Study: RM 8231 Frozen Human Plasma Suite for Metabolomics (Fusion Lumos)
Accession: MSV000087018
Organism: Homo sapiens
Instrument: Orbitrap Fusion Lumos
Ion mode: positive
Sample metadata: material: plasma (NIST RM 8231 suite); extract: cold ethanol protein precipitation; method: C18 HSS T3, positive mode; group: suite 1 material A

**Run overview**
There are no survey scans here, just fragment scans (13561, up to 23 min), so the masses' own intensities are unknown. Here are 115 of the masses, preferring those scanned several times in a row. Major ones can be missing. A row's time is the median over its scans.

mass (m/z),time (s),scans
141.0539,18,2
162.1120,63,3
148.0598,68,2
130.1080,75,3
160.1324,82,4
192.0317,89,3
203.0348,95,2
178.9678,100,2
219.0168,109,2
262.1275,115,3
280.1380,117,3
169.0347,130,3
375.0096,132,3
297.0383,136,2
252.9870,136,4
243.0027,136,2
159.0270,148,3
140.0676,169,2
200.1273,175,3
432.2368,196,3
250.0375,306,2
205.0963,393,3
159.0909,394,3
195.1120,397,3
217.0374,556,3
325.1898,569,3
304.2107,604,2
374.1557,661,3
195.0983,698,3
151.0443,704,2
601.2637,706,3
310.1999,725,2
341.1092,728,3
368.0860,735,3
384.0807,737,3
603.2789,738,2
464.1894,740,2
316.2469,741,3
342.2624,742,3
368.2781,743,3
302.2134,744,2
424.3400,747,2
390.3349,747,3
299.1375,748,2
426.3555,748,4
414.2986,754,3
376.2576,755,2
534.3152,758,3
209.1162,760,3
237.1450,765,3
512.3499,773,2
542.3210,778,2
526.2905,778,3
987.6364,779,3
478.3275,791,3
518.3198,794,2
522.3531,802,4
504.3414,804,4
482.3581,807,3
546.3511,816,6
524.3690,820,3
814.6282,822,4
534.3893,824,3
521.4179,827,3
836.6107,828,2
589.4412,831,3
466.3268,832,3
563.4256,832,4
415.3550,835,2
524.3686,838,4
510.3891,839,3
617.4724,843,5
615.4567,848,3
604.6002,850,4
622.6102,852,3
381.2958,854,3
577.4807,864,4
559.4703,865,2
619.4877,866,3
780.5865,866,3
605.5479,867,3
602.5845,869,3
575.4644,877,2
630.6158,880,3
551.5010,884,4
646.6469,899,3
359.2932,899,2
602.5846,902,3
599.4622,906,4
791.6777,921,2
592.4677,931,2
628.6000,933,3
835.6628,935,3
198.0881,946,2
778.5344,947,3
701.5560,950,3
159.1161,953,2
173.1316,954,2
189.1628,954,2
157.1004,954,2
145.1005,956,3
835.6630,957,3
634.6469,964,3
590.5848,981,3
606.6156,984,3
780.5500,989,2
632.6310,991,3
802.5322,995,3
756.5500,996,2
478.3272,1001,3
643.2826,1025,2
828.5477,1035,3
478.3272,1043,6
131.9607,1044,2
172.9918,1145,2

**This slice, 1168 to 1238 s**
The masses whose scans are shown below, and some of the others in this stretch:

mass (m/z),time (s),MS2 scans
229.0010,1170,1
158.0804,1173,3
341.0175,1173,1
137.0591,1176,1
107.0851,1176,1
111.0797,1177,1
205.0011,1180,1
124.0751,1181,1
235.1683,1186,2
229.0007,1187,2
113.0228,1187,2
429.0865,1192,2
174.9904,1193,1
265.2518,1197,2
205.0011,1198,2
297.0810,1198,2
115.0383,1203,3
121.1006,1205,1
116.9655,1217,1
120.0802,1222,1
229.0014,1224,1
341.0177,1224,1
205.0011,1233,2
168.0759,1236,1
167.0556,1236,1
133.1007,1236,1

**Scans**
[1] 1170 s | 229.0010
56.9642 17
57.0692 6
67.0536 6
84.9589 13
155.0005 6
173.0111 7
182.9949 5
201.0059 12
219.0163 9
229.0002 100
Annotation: Neutral losses: CO to 201.0059, CH2O2 to 182.9949, C2H2O3 to 155.0005.

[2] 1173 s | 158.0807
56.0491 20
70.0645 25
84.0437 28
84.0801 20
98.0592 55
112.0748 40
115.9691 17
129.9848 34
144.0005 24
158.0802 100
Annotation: Tentative composition C7H12NO3+.
Peaks: m/z 56.0491 C3H6N+; m/z 70.0645 C4H8N+ loss of C3H4O3; m/z 84.0437 C4H6NO+ loss of C3H6O2; m/z 84.0801 C5H10N+ loss of C2H2O3; m/z 98.0592 C5H8NO+ loss of C2H4O2; m/z 112.0748 C6H10NO+ loss of CH2O2; m/z 158.0802 precursor
Possible structures for C7H11NO3 [M+H]+ (probability): N-acetylproline, CC(=O)N1CCCC1C(=O)O 21%; something else 79%

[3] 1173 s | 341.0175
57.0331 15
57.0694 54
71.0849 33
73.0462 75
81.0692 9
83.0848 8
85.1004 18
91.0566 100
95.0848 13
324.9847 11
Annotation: Reads as metal adduct ion.

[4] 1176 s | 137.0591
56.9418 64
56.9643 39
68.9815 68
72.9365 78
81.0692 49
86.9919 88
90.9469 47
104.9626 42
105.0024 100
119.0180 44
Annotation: The ion is C8H9O2+. Another ion of the same compound would help confirm this. Some main peaks are unassigned, so the spectrum may be mixed.

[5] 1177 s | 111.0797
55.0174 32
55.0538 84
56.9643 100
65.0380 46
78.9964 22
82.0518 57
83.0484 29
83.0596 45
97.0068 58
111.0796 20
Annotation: C7H11O+; most likely C7H10O as [M+H]+. No structure assigned.

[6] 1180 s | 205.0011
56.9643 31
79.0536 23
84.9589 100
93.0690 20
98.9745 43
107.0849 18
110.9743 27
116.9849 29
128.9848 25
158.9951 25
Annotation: Likely calcium adduct ion: CaC5H9O6+.

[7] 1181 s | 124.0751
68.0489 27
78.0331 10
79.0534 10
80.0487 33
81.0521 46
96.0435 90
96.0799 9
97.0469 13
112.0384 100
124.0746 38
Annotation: C7H10NO+; most likely C7H9NO as [M+H]+. No structure assigned.
Peaks: m/z 68.0489 C4H6N+ loss of C3H4O; m/z 78.0331 C5H4N+ loss of C2H6O; m/z 79.0534 C6H7+ loss of CH3NO; m/z 80.0487 C5H6N+ loss of C2H4O; m/z 96.0435 C5H6NO+ loss of C2H4; m/z 96.0799 C6H10N+ loss of CO; m/z 124.0746 precursor

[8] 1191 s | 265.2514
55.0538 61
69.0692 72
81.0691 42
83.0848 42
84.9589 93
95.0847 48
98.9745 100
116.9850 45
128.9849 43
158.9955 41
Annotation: The ion is C18H33O+. Some main peaks are unassigned, so the spectrum may be mixed.

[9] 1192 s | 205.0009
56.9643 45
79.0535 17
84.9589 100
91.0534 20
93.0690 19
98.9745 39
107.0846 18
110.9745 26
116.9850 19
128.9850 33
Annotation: Likely calcium adduct ion: CaC5H9O6+.

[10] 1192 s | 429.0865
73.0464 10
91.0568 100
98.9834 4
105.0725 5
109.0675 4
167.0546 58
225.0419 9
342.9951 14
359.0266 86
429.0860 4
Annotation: Reads as siloxane background ion.

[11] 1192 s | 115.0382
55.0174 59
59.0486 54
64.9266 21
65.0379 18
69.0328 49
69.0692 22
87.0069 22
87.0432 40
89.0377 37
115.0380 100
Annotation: Neutral losses: CO to 87.0432, C2H4 to 87.0069, CH2O2 to 69.0328, C2H4O2 to 55.0174. Fragments with one fitting formula: 87.0432 C4H7O2+, 87.0069 C3H3O3+, 69.0328 C4H5O+, 65.0379 C5H5+, 59.0486 C3H7O+, 55.0174 C3H3O+.

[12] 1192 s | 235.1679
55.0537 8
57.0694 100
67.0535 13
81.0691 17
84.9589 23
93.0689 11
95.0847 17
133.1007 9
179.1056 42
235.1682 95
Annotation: [M+H]+ of C15H22O2; a weak lead is 3,5-Ditert-butyl-4-hydroxybenzaldehyde, CC(C)(C)c1cc(C=O)cc(C(C)(C)C)c1O or something close to it.
Peaks: m/z 55.0537 C4H7+; m/z 57.0694 C4H9+; m/z 67.0535 C5H7+; m/z 81.0691 C6H9+; m/z 93.0689 C7H9+; m/z 95.0847 C7H11+; m/z 133.1007 C10H13+; m/z 179.1056 C11H15O2+ loss of C4H8; m/z 235.1682 precursor
Possible structures for C15H22O2 [M+H]+ (probability): 3,5-Ditert-butyl-4-hydroxybenzaldehyde, CC(C)(C)c1cc(C=O)cc(C(C)(C)C)c1O 27%; 3,5-Di-tert-butylsalicylaldehyde, CC(C)(C)c1cc(C=O)c(O)c(C(C)(C)C)c1 12%; something else 61%

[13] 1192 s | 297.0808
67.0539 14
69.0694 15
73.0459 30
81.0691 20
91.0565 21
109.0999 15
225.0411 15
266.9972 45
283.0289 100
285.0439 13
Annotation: Fragments with one fitting formula: 81.0691 C6H9+, 69.0694 C5H9+, 67.0539 C5H7+.

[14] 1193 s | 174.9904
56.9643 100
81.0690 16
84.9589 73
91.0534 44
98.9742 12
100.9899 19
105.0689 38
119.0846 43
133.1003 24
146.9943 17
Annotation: Neutral losses: CO to 146.9943, C2H2O3 to 100.9899.

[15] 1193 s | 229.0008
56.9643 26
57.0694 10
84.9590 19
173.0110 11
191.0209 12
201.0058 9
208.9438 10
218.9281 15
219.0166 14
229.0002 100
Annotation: Reads as inorganic or metal-containing ion. A better scan would help confirm this.

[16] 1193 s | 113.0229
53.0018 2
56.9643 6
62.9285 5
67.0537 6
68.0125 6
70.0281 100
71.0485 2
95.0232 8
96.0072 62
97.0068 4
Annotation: Tentative composition C5H5O3+. Some main peaks are unassigned, so the spectrum may be mixed.

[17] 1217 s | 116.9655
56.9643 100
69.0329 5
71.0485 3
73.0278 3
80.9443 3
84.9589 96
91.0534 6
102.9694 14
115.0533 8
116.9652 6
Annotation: Reads as inorganic or metal-containing ion.

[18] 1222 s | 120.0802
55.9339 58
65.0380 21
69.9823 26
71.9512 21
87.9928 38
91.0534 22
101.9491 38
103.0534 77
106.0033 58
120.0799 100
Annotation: The ion is C8H10N+.

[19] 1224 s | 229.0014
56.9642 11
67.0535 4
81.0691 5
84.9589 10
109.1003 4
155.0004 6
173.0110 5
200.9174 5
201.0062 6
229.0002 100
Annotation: Neutral losses: CO to 201.0062, C2H2O3 to 155.0004.

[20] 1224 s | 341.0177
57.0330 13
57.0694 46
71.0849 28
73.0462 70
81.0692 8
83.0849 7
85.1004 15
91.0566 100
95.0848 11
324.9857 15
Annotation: Reads as metal adduct ion.

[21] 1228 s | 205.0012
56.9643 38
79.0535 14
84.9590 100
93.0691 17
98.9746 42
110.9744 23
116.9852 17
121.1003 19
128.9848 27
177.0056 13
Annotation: Likely calcium adduct ion: CaC5H9O6+.

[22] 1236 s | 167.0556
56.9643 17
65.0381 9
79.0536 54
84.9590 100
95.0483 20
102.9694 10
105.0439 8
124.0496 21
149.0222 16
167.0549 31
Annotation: Tentative composition C6H7N4O2+. This spectrum alone may not be enough to confirm it.

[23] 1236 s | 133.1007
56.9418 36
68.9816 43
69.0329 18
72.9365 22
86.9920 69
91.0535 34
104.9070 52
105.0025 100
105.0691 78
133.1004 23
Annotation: The ion is C10H13+. Another ion of the same compound would help confirm this. Some main peaks are unassigned, so the spectrum may be mixed.

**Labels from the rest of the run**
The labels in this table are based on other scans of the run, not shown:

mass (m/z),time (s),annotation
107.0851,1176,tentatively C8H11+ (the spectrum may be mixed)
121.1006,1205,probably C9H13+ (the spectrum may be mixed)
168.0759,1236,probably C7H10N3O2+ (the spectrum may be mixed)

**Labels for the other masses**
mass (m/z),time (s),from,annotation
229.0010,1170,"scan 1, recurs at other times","no label (perhaps background, or a peak's tail)"
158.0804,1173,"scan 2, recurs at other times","tentatively C7H12NO3+ (perhaps background, or a peak's tail)"
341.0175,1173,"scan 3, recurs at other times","probably a metal adduct ion (perhaps background, or a peak's tail)"
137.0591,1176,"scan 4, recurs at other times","probably C8H9O2+ (the spectrum may be mixed) (perhaps background, or a peak's tail)"
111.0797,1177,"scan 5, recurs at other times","probably C7H10O [M+H]+ (perhaps background, or a peak's tail)"
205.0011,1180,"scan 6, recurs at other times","probably a calcium adduct ion (perhaps background, or a peak's tail)"
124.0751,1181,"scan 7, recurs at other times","probably C7H9NO [M+H]+ (perhaps background, or a peak's tail)"
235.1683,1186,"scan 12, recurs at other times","tentatively 3,5-Ditert-butyl-4-hydroxybenzaldehyde or an isomer, C15H22O2 [M+H]+, usually a lab contaminant (perhaps background, or a peak's tail)"
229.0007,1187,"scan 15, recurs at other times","probably an inorganic or metal-containing ion (perhaps background, or a peak's tail)"
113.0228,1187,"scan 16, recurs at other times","tentatively C5H5O3+ (the spectrum may be mixed) (perhaps background, or a peak's tail)"
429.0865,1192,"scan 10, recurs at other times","probably a siloxane background ion (perhaps background, or a peak's tail)"
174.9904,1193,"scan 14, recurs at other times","no label (perhaps background, or a peak's tail)"
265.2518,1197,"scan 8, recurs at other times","probably C18H33O+ (the spectrum may be mixed) (perhaps background, or a peak's tail)"
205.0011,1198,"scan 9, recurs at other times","probably a calcium adduct ion (perhaps background, or a peak's tail)"
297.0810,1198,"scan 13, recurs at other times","no label (perhaps background, or a peak's tail)"
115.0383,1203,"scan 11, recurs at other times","no label (perhaps background, or a peak's tail)"
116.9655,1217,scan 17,probably an inorganic or metal-containing ion
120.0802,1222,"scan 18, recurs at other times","probably C8H10N+ (perhaps background, or a peak's tail)"
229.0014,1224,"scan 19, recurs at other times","no label (perhaps background, or a peak's tail)"
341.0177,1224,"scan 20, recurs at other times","probably a metal adduct ion (perhaps background, or a peak's tail)"
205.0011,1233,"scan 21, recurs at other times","probably a calcium adduct ion (perhaps background, or a peak's tail)"
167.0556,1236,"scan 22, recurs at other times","tentatively C6H7N4O2+ (perhaps background, or a peak's tail)"
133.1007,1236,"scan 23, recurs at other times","probably C10H13+ (the spectrum may be mixed) (perhaps background, or a peak's tail)"